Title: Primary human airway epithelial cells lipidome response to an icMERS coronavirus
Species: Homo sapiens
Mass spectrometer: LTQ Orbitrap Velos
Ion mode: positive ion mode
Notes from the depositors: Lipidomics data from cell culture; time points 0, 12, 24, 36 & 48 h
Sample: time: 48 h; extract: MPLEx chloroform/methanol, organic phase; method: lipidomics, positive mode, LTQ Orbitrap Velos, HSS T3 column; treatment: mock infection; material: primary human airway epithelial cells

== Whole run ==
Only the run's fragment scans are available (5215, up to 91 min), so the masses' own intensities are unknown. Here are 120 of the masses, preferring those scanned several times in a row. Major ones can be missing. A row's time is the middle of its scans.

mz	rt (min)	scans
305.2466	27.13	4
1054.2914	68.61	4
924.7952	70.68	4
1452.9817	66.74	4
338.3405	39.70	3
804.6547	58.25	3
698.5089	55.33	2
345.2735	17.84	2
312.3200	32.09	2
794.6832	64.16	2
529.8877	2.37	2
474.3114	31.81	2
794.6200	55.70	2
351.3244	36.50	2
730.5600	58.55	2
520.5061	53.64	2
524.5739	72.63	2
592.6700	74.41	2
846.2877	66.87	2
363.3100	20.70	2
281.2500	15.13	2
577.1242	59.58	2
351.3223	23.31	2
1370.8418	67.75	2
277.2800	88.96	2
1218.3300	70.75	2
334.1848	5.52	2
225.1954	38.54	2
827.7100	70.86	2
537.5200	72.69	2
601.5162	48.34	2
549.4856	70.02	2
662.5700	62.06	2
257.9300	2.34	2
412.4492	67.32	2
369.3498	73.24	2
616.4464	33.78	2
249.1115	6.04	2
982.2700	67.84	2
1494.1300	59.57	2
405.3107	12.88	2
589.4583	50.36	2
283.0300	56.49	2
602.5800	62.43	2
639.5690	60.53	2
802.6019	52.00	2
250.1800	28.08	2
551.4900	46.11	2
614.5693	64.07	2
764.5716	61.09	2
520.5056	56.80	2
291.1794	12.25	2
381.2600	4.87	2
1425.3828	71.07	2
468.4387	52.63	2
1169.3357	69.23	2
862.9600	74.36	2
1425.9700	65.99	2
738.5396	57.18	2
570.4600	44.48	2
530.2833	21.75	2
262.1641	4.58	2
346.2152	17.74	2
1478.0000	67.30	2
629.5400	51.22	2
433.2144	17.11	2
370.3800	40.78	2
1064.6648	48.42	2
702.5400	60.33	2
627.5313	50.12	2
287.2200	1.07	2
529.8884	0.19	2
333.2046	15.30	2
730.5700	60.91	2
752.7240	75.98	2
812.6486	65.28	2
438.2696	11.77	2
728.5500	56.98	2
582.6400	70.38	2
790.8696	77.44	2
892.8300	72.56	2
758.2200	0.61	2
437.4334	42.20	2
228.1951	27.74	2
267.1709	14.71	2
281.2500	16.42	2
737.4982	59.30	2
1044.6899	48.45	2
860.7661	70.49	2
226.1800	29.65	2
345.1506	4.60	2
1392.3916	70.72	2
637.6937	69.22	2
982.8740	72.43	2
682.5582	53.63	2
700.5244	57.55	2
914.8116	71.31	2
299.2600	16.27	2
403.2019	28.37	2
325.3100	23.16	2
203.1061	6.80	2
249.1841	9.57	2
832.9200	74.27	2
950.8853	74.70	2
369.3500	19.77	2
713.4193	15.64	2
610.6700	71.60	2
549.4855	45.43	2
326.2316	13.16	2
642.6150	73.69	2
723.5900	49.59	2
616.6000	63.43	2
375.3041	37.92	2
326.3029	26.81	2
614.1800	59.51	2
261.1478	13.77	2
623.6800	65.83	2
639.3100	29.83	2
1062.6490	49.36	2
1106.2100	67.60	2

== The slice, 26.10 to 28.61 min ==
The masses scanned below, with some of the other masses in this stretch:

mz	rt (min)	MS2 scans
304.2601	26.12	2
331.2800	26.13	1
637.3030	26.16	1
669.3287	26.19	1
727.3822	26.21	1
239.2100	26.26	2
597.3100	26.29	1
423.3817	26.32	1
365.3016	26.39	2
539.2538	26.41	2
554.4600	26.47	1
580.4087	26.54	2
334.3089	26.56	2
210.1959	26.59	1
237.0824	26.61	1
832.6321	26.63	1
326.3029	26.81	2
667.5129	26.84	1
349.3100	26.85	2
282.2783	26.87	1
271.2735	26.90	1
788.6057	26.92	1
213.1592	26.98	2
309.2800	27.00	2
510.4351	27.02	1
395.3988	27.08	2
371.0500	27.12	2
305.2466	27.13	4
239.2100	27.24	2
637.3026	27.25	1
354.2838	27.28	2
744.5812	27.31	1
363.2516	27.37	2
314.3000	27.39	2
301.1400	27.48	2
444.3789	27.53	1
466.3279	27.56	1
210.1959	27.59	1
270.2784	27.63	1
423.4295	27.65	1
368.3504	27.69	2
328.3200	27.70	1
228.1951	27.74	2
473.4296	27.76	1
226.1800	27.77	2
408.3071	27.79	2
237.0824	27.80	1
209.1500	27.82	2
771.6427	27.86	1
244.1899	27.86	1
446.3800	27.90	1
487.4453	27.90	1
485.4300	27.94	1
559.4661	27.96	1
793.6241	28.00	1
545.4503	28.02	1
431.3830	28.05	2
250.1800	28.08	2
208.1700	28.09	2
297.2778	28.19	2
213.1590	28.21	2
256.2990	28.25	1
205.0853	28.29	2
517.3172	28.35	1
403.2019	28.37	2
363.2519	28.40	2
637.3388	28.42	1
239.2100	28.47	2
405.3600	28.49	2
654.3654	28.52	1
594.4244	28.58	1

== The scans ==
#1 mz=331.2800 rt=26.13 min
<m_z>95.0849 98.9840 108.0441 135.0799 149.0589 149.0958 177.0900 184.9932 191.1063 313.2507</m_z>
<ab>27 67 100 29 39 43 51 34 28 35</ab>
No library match. No confident formula. Low-mass fragments fit 108.0441 C6H6NO+, 95.0849 C7H11+.

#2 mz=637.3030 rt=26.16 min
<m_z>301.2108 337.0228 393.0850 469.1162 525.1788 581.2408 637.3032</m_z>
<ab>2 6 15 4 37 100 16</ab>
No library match. Candidate ion formulas, none certain: C28H46N4NaO11+, score 0.09. Neutral losses: C4H8 to 581.2408.

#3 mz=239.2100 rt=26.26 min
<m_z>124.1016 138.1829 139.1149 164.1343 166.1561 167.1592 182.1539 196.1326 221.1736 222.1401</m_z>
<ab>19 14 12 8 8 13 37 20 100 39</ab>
Ion formula C14H27N2O+; adduct and structure open. A better scan would help confirm this. Some main peaks are unassigned, so the spectrum may be mixed.

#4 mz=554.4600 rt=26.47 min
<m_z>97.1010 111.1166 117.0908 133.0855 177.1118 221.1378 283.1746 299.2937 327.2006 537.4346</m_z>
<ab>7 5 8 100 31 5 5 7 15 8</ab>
Tentatively CCCCCCCCCCCCCCCOCCOCCOCCOCCOCCOCCOCCO or a related isomer (C29H60O8, [M+NH4]+). Class: Organooxygen compounds.
Peak assignments:
m/z 537.4346 C29H61O8+ loss of NH3
m/z 327.2006 C14H31O8+
m/z 299.2937 C19H39O2+
m/z 283.1746 C12H27O7+
m/z 117.0908 C6H13O2+
m/z 111.1166 C8H15+
m/z 97.1010 C7H13+

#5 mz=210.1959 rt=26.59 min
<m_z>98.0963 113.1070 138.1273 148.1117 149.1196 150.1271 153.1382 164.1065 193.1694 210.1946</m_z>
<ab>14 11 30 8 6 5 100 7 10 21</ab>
Likely formula C12H23N3 ([M+H]+, ion C12H24N3+).
Peak assignments:
m/z 210.1946 precursor
m/z 193.1694 C12H21N2+ loss of NH3
m/z 153.1382 C9H17N2+ loss of C3H7N
m/z 150.1271 C10H16N+ loss of C2H8N2
m/z 138.1273 C9H16N+ loss of C3H8N2
m/z 113.1070 C6H13N2+ loss of C6H11N
m/z 98.0963 C6H12N+ loss of C6H12N2

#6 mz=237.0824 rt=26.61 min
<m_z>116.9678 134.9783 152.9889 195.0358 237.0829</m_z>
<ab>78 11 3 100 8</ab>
Likely inorganic or metal-containing ion.

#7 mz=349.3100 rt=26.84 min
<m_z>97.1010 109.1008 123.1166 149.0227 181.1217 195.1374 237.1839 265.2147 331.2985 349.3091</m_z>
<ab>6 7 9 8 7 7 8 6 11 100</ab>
Ion formula probably C23H41O2+.
Peak assignments:
m/z 349.3091 precursor
m/z 331.2985 C23H39O+ loss of H2O
m/z 265.2147 C17H29O2+ loss of C6H12
m/z 237.1839 C15H25O2+ loss of C8H16
m/z 195.1374 C12H19O2+ loss of C11H22
m/z 181.1217 C11H17O2+ loss of C12H24
m/z 123.1166 C9H15+
m/z 109.1008 C8H13+
m/z 97.1010 C7H13+

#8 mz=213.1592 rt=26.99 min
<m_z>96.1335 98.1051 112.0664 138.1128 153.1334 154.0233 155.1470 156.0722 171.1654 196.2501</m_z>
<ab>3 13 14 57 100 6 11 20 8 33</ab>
Ion formula C11H21N2O2+; adduct and structure open. A better scan would help confirm this. Some main peaks are unassigned, so the spectrum may be mixed.

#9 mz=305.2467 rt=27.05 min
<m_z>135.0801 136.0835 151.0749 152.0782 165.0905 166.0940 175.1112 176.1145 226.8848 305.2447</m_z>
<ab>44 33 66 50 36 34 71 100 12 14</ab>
Ion formula C20H33O2+; adduct and structure open.

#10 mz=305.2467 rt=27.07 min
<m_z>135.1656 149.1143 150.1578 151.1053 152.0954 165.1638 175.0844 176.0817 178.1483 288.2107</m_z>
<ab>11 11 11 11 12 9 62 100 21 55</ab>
Ion formula C20H33O2+; adduct and structure open. A better scan would help confirm this.

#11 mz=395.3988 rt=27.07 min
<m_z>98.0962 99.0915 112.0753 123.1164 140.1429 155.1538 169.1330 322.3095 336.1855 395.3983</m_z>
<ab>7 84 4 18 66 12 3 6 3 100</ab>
Ion formula probably C25H51N2O+.
Peak assignments:
m/z 395.3983 precursor
m/z 322.3095 C21H40NO+ loss of C4H11N
m/z 155.1538 C9H19N2+
m/z 140.1429 C9H18N+
m/z 123.1164 C9H15+
m/z 112.0753 C6H10NO+
m/z 99.0915 C5H11N2+
m/z 98.0962 C6H12N+

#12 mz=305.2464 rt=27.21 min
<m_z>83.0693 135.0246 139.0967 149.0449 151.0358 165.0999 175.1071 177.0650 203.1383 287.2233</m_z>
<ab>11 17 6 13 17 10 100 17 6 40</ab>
Ion formula C20H33O2+; adduct and structure open. A better scan would help confirm this. Some main peaks are unassigned, so the spectrum may be mixed.

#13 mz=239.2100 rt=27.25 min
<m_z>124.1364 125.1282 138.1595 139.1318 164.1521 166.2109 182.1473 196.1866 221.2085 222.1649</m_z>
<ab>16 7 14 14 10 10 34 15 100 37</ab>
Ion formula C14H27N2O+; adduct and structure open. A better scan would help confirm this. Some main peaks are unassigned, so the spectrum may be mixed.

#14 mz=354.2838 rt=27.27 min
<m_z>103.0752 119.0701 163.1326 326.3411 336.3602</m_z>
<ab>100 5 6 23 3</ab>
Ion formula probably C17H40NO6+. Class: Organooxygen compounds.
Peak assignments:
m/z 163.1326 C8H19O3+ loss of C9H21NO3
m/z 119.0701 C5H11O3+
m/z 103.0752 C5H11O2+
Chance of each structure for C17H36O6 [M+NH4]+:
CCCCOCCOCCOCOCCOCCOCCCC, p=0.30
none of these, p=0.70

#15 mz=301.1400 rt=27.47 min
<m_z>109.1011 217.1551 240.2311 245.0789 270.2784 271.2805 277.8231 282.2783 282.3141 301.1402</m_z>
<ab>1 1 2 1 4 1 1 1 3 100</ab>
Ion formula probably C16H22NaO4+. The call may need more than this one scan.

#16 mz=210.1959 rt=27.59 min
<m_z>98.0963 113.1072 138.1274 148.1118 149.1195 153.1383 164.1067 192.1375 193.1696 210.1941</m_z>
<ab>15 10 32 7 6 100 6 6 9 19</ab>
Likely formula C12H23N3 ([M+H]+, ion C12H24N3+).
Peak assignments:
m/z 210.1941 precursor
m/z 193.1696 C12H21N2+ loss of NH3
m/z 153.1383 C9H17N2+ loss of C3H7N
m/z 138.1274 C9H16N+ loss of C3H8N2
m/z 113.1072 C6H13N2+ loss of C6H11N
m/z 98.0963 C6H12N+ loss of C6H12N2

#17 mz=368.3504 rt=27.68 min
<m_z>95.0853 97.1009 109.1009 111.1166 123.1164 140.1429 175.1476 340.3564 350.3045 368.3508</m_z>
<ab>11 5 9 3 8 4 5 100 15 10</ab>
Ion formula probably C23H46NO2+.
Peak assignments:
m/z 368.3508 precursor
m/z 340.3564 C22H46NO+ loss of CO
m/z 175.1476 C13H19+
m/z 123.1164 C9H15+
m/z 109.1009 C8H13+
m/z 97.1009 C7H13+
m/z 95.0853 C7H11+

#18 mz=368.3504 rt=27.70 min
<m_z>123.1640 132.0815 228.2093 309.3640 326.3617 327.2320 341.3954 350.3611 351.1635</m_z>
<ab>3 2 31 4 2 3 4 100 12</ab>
Ion formula probably C23H46NO2+. Some main peaks are unassigned, so the spectrum may be mixed.

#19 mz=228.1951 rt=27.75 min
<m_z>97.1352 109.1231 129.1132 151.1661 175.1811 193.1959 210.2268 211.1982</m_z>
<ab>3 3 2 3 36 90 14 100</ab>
Ion formula C13H26NO2+; adduct and structure open. A better scan would help confirm this. Some main peaks are unassigned, so the spectrum may be mixed.

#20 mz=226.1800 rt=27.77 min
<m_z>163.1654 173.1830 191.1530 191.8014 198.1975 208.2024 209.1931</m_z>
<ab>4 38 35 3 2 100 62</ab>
Ion formula C13H24NO2+; adduct and structure open. A better scan would help confirm this. Some main peaks are unassigned, so the spectrum may be mixed.

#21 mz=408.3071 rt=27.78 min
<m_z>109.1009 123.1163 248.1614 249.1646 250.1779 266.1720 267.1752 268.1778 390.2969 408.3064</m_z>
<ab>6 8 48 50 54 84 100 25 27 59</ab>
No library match. No confident formula. Neutral losses: H2O to 390.2969. Low-mass fragments fit 123.1163 C9H15+, 109.1009 C8H13+.

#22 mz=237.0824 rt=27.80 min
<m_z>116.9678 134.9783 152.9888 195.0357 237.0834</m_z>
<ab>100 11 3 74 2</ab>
Likely inorganic or metal-containing ion.

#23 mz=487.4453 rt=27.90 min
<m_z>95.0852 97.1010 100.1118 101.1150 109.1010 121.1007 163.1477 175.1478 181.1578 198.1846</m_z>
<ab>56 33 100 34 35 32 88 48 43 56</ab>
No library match. Candidate ion formulas, none certain: C28H59N2O4+, score 0.40. Low-mass fragments fit 163.1477 C12H19+, 121.1007 C9H13+, 109.1010 C8H13+, 100.1118 C6H14N+, 97.1010 C7H13+, 95.0852 C7H11+.

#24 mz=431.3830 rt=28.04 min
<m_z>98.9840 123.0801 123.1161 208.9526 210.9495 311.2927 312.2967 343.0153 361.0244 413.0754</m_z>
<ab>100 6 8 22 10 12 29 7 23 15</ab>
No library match. No confident formula. Low-mass fragments fit 123.1161 C9H15+, 123.0801 C8H11O+.

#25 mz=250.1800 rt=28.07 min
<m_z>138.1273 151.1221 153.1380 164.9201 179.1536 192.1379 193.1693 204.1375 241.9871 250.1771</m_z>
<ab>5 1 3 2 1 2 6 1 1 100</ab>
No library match. No confident formula. Low-mass fragments fit 138.1273 C9H16N+.

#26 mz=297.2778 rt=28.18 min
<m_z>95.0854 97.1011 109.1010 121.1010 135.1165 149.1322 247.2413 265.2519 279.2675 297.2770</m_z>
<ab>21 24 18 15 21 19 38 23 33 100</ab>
Likely formula C19H36O2 ([M+H]+, ion C19H37O2+). Class: Fatty Acyls.
Peak assignments:
m/z 297.2770 precursor
m/z 279.2675 C19H35O+ loss of H2O
m/z 265.2519 C18H33O+ loss of CH4O
m/z 247.2413 C18H31+
m/z 149.1322 C11H17+
m/z 135.1165 C10H15+
m/z 121.1010 C9H13+
m/z 109.1010 C8H13+ loss of C11H24O2
m/z 97.1011 C7H13+
m/z 95.0854 C7H11+

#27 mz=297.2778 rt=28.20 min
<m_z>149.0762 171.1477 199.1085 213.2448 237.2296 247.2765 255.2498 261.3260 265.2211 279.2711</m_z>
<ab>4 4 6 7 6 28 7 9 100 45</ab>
Ion formula C19H37O2+; adduct and structure open. A better scan would help confirm this. Some main peaks are unassigned, so the spectrum may be mixed.

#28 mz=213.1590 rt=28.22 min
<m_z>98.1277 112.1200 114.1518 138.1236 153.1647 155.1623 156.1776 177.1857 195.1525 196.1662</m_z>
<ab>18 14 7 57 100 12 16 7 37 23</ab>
Ion formula probably C11H21N2O2+. Some main peaks are unassigned, so the spectrum may be mixed.

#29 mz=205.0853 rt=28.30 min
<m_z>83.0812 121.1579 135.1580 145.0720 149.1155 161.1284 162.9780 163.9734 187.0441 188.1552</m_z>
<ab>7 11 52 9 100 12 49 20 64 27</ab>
Ion formula C12H13O3+; adduct and structure open. A better scan would help confirm this. Some main peaks are unassigned, so the spectrum may be mixed.

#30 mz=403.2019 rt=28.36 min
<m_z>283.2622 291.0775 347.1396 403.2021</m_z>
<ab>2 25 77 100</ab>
Ion formula probably C23H32O4P+.
Peak assignments:
m/z 403.2021 precursor
m/z 347.1396 C19H24O4P+ loss of C4H8
m/z 291.0775 C15H16O4P+ loss of C8H16
Chance of each structure for C23H31O4P [M+H]+:
Cc1cc2c(c(C(C)(C)C)c1)OP(=O)(O)Oc1c(cc(C)cc1C(C)(C)C)C2, p=0.16
none of these, p=0.84

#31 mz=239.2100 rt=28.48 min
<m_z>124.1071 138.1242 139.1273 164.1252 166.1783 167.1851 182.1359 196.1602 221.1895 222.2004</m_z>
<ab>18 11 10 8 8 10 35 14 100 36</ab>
Ion formula C14H27N2O+; adduct and structure open. A better scan would help confirm this. Some main peaks are unassigned, so the spectrum may be mixed.

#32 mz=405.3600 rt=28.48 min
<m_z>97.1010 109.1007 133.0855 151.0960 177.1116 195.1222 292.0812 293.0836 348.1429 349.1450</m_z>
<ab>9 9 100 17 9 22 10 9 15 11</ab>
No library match. No confident formula. Low-mass fragments fit 133.0855 C6H13O3+, 109.1007 C8H13+, 97.1010 C7H13+.

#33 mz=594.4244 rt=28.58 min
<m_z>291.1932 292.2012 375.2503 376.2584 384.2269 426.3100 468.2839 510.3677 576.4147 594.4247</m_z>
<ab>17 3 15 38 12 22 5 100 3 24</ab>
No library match. Candidate ion formulas, none certain: C36H56N3O4+, score 0.60. If C36H56N3O4+: fragment formulas: 510.3677 C31H48N3O3+, 468.2839 C27H38N3O4+, 426.3100 C26H40N3O2+, 384.2269 C22H30N3O3+, 376.2584 C21H34N3O3+.

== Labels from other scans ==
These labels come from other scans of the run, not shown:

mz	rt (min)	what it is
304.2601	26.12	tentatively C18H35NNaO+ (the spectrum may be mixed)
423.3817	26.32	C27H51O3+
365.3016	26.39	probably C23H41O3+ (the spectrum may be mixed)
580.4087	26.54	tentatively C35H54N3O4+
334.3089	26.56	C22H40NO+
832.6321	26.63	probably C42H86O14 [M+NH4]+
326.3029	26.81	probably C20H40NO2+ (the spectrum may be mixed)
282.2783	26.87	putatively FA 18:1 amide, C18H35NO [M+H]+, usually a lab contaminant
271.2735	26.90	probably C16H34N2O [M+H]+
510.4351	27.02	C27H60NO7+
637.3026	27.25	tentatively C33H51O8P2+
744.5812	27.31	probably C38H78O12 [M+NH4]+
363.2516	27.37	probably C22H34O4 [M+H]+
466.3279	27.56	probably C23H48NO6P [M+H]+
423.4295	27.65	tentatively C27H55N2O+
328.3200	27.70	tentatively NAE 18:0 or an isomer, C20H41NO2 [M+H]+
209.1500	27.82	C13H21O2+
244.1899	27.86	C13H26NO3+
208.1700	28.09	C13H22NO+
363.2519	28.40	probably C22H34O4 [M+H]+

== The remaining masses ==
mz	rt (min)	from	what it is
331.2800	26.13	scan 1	unknown
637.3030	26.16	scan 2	unknown
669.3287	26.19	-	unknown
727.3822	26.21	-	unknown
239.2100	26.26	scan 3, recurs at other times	probably C14H27N2O+ (the spectrum may be mixed) (perhaps background, or a peak's tail)
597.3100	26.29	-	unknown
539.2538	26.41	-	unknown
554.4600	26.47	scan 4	tentatively CCCCCCCCCCCCCCCOCCOCCOCCOCCOCCOCCOCCO or an isomer, C29H60O8 [M+NH4]+, usually a lab contaminant
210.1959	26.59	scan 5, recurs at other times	probably C12H23N3 [M+H]+ (perhaps background, or a peak's tail)
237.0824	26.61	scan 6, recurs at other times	probably an inorganic or metal-containing ion (perhaps background, or a peak's tail)
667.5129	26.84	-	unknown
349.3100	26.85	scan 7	tentatively C23H41O2+
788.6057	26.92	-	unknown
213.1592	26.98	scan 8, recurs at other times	probably C11H21N2O2+ (the spectrum may be mixed) (perhaps background, or a peak's tail)
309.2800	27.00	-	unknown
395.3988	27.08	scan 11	tentatively C25H51N2O+
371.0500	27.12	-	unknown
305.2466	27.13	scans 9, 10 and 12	probably C20H33O2+
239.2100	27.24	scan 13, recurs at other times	probably C14H27N2O+ (the spectrum may be mixed) (perhaps background, or a peak's tail)
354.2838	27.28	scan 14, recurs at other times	tentatively C17H40NO6+ (perhaps background, or a peak's tail)
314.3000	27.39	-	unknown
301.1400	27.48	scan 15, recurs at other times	tentatively C16H22NaO4+ (perhaps background, or a peak's tail)
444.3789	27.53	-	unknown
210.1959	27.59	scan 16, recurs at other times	probably C12H23N3 [M+H]+ (perhaps background, or a peak's tail)
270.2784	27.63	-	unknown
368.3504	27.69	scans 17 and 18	tentatively C23H46NO2+
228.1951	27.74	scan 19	probably C13H26NO2+ (the spectrum may be mixed)
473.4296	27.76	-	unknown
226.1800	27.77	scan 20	probably C13H24NO2+ (the spectrum may be mixed)
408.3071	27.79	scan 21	unknown
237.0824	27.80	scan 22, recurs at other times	probably an inorganic or metal-containing ion (perhaps background, or a peak's tail)
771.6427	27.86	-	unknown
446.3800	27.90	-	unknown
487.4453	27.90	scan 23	unknown
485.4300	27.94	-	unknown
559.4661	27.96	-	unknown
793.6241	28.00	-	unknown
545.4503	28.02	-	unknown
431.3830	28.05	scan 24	unknown
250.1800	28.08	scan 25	unknown
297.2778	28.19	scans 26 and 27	probably C19H36O2 [M+H]+
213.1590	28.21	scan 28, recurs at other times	tentatively C11H21N2O2+ (the spectrum may be mixed) (perhaps background, or a peak's tail)
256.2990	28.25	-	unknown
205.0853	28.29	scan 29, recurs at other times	probably C12H13O3+ (the spectrum may be mixed) (perhaps background, or a peak's tail)
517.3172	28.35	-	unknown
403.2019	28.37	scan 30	tentatively C23H32O4P+
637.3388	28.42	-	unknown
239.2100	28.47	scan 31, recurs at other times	probably C14H27N2O+ (the spectrum may be mixed) (perhaps background, or a peak's tail)
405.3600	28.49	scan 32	unknown
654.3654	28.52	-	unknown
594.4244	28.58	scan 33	unknown